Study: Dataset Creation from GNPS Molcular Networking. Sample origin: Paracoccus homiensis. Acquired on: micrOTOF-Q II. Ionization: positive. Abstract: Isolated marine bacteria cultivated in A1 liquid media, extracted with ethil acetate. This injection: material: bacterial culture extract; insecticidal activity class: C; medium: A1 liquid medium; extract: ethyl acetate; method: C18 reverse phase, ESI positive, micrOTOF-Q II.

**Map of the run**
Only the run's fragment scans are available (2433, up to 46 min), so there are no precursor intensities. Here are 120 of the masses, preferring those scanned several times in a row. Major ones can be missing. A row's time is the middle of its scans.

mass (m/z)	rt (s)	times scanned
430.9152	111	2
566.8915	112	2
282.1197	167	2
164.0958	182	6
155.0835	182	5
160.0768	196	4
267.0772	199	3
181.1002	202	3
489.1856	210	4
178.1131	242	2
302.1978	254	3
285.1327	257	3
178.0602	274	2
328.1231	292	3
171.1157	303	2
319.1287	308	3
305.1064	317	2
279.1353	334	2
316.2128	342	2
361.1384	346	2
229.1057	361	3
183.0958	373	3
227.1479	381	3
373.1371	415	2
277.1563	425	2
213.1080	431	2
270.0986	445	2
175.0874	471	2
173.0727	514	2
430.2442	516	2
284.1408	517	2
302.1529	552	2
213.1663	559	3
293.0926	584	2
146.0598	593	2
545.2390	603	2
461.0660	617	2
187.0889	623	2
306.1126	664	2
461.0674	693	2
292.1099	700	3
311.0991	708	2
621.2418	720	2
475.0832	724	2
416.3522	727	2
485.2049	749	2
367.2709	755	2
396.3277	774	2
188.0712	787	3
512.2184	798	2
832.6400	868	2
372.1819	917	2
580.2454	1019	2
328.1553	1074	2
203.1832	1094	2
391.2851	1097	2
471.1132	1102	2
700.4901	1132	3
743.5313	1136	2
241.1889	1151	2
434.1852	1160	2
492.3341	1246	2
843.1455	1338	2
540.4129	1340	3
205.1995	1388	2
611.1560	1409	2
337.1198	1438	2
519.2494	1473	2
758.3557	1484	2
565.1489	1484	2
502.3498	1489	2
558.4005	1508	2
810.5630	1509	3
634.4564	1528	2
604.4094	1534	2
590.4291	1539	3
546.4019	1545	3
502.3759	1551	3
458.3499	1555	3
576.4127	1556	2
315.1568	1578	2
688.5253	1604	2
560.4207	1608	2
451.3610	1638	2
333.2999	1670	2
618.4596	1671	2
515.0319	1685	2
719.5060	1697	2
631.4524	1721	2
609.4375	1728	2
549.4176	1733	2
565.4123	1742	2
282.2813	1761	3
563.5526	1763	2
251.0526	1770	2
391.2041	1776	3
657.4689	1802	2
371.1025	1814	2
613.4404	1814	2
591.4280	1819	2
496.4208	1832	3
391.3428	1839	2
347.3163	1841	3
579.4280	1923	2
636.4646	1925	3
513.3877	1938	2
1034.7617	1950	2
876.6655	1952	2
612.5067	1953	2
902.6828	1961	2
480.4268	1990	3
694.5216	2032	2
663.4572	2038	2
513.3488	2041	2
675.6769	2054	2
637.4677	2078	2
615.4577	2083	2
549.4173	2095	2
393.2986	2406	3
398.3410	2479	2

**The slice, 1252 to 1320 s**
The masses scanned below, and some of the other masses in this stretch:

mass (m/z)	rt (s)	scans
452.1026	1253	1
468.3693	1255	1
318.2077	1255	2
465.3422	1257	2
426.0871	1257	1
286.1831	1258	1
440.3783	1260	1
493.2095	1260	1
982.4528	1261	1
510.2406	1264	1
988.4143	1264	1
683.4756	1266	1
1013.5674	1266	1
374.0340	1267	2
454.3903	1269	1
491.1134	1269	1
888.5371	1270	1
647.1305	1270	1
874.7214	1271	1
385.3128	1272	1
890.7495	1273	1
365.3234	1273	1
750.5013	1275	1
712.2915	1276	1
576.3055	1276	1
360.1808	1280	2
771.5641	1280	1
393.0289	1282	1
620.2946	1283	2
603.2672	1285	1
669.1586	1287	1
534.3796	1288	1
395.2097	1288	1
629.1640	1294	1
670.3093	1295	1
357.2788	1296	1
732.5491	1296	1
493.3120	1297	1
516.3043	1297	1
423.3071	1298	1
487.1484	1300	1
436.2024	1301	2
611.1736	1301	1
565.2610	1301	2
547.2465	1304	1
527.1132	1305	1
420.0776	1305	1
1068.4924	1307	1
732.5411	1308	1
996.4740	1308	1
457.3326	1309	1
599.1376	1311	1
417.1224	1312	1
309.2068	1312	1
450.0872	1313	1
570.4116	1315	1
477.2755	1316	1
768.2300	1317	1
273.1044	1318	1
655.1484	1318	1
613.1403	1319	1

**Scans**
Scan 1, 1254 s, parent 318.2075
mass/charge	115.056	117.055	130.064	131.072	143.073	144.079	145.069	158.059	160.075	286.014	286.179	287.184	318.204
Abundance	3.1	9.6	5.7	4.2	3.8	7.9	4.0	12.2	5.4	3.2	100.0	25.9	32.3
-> Ion formula probably C19H28NO3+.
Assigned peaks: 117.055 C5H9O3+ | 130.064 C9H8N+ | 144.079 C10H10N+ | 158.059 C10H8NO+ | 160.075 C10H10NO+ | 286.179 C18H24NO2+ | 318.204 C19H28NO3+ (precursor)

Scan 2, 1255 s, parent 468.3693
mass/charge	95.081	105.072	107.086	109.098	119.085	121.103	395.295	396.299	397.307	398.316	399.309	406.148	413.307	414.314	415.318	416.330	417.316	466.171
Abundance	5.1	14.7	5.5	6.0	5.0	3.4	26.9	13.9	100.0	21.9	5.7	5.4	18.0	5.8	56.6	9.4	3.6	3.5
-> [M+NH4]+ of C27H46O5; a weak lead is trihydroxycholestanoic acid, CC(CCCC(C)C1CCC2C3C(O)CC4CC(O)CCC4(C)C3CC(O)C12C)C(=O)O or something close to it.
Assigned peaks: 107.086 C8H11+ | 119.085 C9H11+ | 396.299 C27H40O2+• | 397.307 C27H41O2+ | 398.316 C27H42O2+• | 415.318 C27H43O3+

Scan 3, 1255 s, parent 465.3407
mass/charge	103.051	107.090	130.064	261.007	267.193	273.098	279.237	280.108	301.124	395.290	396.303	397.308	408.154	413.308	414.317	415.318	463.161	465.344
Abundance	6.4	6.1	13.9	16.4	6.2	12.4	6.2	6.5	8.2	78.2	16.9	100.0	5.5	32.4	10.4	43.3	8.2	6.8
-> Ranked ion formulas (unconfirmed): C31H45O3+ 0.09.

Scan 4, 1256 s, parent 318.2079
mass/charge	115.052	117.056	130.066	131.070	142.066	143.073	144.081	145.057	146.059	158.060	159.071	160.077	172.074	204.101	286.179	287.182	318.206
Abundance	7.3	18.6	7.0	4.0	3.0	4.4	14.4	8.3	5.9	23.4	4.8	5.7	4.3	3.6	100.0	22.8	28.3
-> Ion formula probably C19H28NO3+.
Assigned peaks: 117.056 C8H7N+• | 144.081 C10H10N+ | 146.059 C9H8NO+ | 158.060 C10H8NO+ | 286.179 C18H24NO2+ | 318.206 C19H28NO3+ (precursor)

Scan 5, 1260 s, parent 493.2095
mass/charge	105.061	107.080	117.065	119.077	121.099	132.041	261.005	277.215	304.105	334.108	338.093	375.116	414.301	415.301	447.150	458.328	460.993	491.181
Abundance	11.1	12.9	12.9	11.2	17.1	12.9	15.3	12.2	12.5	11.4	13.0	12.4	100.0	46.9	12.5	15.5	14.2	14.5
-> Fragments with one fitting formula: 117.065 C4H9N2O2+, 107.080 C3H11N2O2+.

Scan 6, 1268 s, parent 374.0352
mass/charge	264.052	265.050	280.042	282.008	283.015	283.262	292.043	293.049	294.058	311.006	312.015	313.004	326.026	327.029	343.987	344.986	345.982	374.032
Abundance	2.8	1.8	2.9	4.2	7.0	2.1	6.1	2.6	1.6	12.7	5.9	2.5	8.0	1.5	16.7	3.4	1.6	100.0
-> Ranked ion formulas (unconfirmed): C12H17NNaO7S2+ 0.12.

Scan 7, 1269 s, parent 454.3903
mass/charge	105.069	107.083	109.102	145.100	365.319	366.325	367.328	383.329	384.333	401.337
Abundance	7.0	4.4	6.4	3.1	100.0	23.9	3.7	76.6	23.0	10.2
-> Ion formula probably C27H52NO4+.
Structure candidates for C27H48O4 [M+NH4]+, most likely first: Cholestane-3,7,12,25-tetrol, CC(CCCC(C)(C)O)C1CCC2C3C(O)CC4CC(O)CCC4(C)C3CC(O)C12C 8% | 5beta-Cholestane-3alpha,7alpha,12alpha,23-tetrol, CC(C)CC(O)CC(C)C1CCC2C3C(O)CC4CC(O)CCC4(C)C3CC(O)C12C 5% | 5beta-cholestane-3alpha,7alpha,12alpha,24-tetrol, CC(C)C(O)CCC(C)C1CCC2C3C(O)CC4CC(O)CCC4(C)C3CC(O)C12C 4% | 5beta-cholestane-3alpha,7alpha,12alpha,26-tetrol, CC(CO)CCCC(C)C1CCC2C3C(O)CC4CC(O)CCC4(C)C3CC(O)C12C 3% | not listed 80%
Assigned peaks: 105.069 C8H9+ | 109.102 C8H13+ | 365.319 C27H41+ | 383.329 C27H43O+ | 401.337 C27H45O2+

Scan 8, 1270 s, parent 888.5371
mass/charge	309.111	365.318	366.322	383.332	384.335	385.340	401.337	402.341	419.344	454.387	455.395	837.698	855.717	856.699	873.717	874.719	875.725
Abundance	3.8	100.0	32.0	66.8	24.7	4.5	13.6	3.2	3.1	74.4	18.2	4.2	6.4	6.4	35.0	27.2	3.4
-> Ion formula probably C45H78NO16+.
Assigned peaks: 365.318 C27H41+ | 383.332 C27H43O+ | 401.337 C27H45O2+ | 454.387 C27H52NO4+

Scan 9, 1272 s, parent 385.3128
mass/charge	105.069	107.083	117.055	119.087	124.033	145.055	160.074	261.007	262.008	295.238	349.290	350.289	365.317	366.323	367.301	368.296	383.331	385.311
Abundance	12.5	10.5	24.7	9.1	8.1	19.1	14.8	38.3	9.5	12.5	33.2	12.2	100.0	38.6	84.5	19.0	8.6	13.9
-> Precursor loses H2O to 367.301, 2 H2O to 349.290. Fragments with one fitting formula: 105.069 C8H9+.

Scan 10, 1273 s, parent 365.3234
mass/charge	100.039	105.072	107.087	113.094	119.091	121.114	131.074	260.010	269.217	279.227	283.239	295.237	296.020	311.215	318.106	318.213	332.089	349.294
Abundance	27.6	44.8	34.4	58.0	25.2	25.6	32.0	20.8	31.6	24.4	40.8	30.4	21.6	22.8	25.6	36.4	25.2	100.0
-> Fragments with one fitting formula: 100.039 C4H6NO2+.

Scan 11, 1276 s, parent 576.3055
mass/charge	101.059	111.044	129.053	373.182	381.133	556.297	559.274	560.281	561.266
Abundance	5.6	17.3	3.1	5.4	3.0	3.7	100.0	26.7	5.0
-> Precursor loses NH3 to 559.274. Fragments with one fitting formula: 111.044 C6H7O2+.

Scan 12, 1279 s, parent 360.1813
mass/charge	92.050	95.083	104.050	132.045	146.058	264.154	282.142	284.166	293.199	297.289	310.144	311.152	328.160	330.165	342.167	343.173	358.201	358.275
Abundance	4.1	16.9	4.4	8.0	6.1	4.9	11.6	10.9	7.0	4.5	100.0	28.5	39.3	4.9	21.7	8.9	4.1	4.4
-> Ion formula probably C20H26NO5+. This scan alone may not settle the call.
Assigned peaks: 92.050 C6H6N+ | 104.050 C7H6N+ | 146.058 C9H8NO+ | 310.144 C19H20NO3+ | 342.167 C20H24NO4+

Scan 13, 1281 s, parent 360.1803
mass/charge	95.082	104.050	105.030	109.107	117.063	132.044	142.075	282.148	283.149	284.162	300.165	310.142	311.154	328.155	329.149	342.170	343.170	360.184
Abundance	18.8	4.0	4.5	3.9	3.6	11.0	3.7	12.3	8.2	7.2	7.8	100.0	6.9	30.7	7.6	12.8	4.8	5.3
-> Ion formula probably C20H26NO5+.
Assigned peaks: 104.050 C7H6N+ | 132.044 C8H6NO+ | 282.148 C18H20NO2+ | 284.162 C18H22NO2+ | 310.142 C19H20NO3+ | 342.170 C20H24NO4+

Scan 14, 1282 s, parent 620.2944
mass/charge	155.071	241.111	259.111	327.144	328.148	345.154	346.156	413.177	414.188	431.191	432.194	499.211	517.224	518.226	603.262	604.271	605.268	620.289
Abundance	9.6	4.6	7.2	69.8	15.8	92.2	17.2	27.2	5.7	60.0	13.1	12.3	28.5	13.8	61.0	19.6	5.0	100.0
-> [M+NH4]+ of C28H42O14; best candidate, uncertain: CC1CC(=O)OC(C)CC(=O)OC(C)CC(=O)OC(C)CC(=O)OC(C)CC(=O)OC(C)CC(=O)OC(C)CC(=O)O1.
Structure candidates for C28H42O14 [M+NH4]+, most likely first: CC1CC(=O)OC(C)CC(=O)OC(C)CC(=O)OC(C)CC(=O)OC(C)CC(=O)OC(C)CC(=O)OC(C)CC(=O)O1 64% | CCC1OC(=O)C(CC)OC(=O)C(CC)OC(=O)C(CC)OC(=O)C(CC)OC(=O)C(CC)OC(=O)C(CC)OC1=O 4% | not listed 32%
Assigned peaks: 155.071 C11H9N+• | 259.111 C19H15O+ | 327.144 C16H23O7+ | 345.154 C16H25O8+ | 413.177 C20H29O9+ | 431.191 C20H31O10+ | 517.224 C24H37O12+ | 603.262 C28H43O14+ | 604.271 C28H44O14+• | 620.289 C28H46NO14+ (precursor)

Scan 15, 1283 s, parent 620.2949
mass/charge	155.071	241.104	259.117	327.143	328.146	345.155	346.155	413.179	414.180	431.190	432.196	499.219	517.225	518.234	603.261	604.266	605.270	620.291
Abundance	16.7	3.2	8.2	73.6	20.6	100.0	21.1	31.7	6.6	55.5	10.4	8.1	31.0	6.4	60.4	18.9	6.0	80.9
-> [M+NH4]+ of C28H42O14; best candidate, uncertain: CC1CC(=O)OC(C)CC(=O)OC(C)CC(=O)OC(C)CC(=O)OC(C)CC(=O)OC(C)CC(=O)OC(C)CC(=O)O1.
Structure candidates for C28H42O14 [M+NH4]+, most likely first: CC1CC(=O)OC(C)CC(=O)OC(C)CC(=O)OC(C)CC(=O)OC(C)CC(=O)OC(C)CC(=O)OC(C)CC(=O)O1 64% | CCC1OC(=O)C(CC)OC(=O)C(CC)OC(=O)C(CC)OC(=O)C(CC)OC(=O)C(CC)OC(=O)C(CC)OC1=O 4% | not listed 32%
Assigned peaks: 259.117 C12H19O6+ | 327.143 C16H23O7+ | 345.155 C16H25O8+ | 413.179 C20H29O9+ | 431.190 C20H31O10+ | 517.225 C24H37O12+ | 603.261 C28H43O14+ | 620.291 C28H46NO14+ (precursor)

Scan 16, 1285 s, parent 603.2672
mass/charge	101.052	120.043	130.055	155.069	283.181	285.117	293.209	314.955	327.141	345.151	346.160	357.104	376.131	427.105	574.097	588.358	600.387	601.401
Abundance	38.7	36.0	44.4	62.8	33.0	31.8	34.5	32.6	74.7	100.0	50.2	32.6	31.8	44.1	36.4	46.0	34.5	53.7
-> Elutes with scan 14, and together they fit one molecule, C28H42O14, as [M+NH4]+ there and [M+H]+ here. The ion is then C28H43O14+.

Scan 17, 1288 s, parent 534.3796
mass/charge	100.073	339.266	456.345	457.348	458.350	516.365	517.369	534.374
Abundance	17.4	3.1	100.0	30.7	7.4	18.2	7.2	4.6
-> Ion formula probably C31H52NO6+.
Assigned peaks: 456.345 C29H46NO3+ | 516.365 C31H50NO5+ | 534.374 C31H52NO6+ (precursor)

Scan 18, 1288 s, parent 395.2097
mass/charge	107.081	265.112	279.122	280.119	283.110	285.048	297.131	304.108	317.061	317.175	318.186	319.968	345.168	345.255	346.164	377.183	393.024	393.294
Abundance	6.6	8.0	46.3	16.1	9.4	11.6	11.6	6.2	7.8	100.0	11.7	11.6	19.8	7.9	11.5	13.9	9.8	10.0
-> Ranked ion formulas (unconfirmed): C22H27N4O3+ 0.08.

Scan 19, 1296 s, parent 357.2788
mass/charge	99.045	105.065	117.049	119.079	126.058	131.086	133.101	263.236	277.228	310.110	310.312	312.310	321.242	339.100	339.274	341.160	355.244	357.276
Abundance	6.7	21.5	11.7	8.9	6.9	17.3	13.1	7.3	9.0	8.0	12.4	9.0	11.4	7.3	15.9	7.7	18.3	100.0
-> Fragments with one fitting formula: 133.101 C10H13+, 105.065 C3H9N2O2+.

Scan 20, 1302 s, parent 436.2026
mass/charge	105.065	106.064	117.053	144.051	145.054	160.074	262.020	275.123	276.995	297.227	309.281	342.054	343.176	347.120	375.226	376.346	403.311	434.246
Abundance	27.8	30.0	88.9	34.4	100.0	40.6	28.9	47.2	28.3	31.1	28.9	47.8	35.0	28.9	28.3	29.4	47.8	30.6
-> Fragments with one fitting formula: 106.064 C7H8N+, 105.065 C3H9N2O2+.

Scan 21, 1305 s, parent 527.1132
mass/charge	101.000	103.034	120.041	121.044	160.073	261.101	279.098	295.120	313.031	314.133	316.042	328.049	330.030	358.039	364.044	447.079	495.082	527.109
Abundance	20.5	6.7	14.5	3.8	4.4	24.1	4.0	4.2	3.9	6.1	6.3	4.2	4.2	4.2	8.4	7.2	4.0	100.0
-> Precursor loses CH4O to 495.082.

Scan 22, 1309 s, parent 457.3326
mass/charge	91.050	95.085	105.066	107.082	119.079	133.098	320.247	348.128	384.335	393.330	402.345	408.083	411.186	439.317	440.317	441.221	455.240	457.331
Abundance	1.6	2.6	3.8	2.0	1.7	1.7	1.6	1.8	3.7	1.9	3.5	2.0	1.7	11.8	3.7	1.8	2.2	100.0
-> Ion formula probably C29H45O4+.

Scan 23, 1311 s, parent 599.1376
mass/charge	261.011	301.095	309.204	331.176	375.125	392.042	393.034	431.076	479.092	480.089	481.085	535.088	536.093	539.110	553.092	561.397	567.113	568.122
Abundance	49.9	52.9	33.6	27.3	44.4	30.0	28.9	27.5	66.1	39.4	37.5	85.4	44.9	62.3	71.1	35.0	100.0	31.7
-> Precursor loses C2H6O to 553.092, C2H4O2 to 539.110.

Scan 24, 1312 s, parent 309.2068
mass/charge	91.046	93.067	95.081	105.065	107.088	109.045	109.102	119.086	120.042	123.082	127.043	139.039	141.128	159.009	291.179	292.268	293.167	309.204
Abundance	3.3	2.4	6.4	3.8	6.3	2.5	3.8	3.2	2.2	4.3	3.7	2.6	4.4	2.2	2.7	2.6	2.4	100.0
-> Ion formula probably C18H29O4+. The call may need more than this one scan.

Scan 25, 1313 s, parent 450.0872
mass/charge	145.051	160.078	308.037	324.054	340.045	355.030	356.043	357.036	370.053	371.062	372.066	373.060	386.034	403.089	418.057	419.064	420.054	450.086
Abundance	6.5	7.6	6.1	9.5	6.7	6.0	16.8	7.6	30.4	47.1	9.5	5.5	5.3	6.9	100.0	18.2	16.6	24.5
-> Ranked ion formulas (unconfirmed): C20H20NO9S+ 0.23. Precursor loses CH4O to 418.057.

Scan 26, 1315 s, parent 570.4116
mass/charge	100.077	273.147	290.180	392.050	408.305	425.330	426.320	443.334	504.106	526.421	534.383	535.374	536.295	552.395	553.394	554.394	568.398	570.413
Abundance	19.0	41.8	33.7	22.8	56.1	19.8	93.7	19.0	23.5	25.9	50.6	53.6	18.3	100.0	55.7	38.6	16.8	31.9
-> Precursor loses H2O to 552.395, CO2 to 526.421.

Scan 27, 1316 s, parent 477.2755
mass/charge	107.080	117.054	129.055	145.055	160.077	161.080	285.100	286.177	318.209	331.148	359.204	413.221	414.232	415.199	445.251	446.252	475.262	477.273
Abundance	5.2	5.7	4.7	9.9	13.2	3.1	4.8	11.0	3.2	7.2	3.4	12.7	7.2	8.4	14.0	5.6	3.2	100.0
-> Fragments with one fitting formula: 117.054 C5H9O3+.

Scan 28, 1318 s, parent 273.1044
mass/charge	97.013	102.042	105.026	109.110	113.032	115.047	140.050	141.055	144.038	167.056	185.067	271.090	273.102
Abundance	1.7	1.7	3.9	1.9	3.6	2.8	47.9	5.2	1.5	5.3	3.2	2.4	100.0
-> Ion formula probably C18H13N2O+. This scan alone may not settle the call.

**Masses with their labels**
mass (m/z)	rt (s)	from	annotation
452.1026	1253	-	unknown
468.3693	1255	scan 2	tentatively trihydroxycholestanoic acid or an isomer, C27H46O5 [M+NH4]+
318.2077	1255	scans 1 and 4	tentatively C19H28NO3+
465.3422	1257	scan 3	unknown
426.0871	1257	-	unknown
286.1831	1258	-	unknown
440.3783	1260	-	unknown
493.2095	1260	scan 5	unknown
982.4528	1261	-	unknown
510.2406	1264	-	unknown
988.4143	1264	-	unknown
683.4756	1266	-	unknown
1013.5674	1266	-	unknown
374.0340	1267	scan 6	unknown
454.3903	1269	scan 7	tentatively C27H52NO4+
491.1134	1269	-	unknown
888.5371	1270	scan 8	tentatively C45H78NO16+
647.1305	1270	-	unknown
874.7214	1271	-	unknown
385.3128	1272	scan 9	unknown
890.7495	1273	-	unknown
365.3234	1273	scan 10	unknown
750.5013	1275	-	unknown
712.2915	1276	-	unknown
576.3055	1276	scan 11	unknown
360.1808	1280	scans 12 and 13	tentatively C20H26NO5+
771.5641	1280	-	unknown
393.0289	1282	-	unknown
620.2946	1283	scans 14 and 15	tentatively CC1CC(=O)OC(C)CC(=O)OC(C)CC(=O)OC(C)CC(=O)OC(C)CC(=O)OC(C)CC(=O)OC(C)CC(=O)O1, C28H42O14 [M+NH4]+, usually a lab contaminant
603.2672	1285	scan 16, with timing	probably [M+H]+ of the molecule that gives 620.2946 (C28H42O14), usually a lab contaminant
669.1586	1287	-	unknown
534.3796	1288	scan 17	tentatively C31H52NO6+
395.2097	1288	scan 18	unknown
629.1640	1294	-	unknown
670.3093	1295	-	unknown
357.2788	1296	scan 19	unknown
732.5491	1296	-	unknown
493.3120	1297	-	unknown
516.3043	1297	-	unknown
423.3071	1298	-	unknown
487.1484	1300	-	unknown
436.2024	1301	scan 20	unknown
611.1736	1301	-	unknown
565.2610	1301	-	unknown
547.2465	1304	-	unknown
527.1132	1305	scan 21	unknown
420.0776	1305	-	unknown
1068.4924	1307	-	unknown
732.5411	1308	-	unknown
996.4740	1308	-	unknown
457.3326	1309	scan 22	tentatively C29H45O4+
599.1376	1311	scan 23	unknown
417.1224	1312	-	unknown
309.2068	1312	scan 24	tentatively C18H29O4+
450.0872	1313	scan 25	unknown
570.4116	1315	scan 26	unknown
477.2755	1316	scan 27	unknown
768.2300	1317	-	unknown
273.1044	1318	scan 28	tentatively C18H13N2O+
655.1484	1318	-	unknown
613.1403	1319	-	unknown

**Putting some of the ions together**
- At 1283 s, 2 masses probably come from one molecule, tentatively CC1CC(=O)OC(C)CC(=O)OC(C)CC(=O)OC(C)CC(=O)OC(C)CC(=O)OC(C)CC(=O)OC(C)CC(=O)O1 (C28H42O14), usually a lab contaminant: 620.2946 [M+NH4]+ and 603.2672 [M+H]+.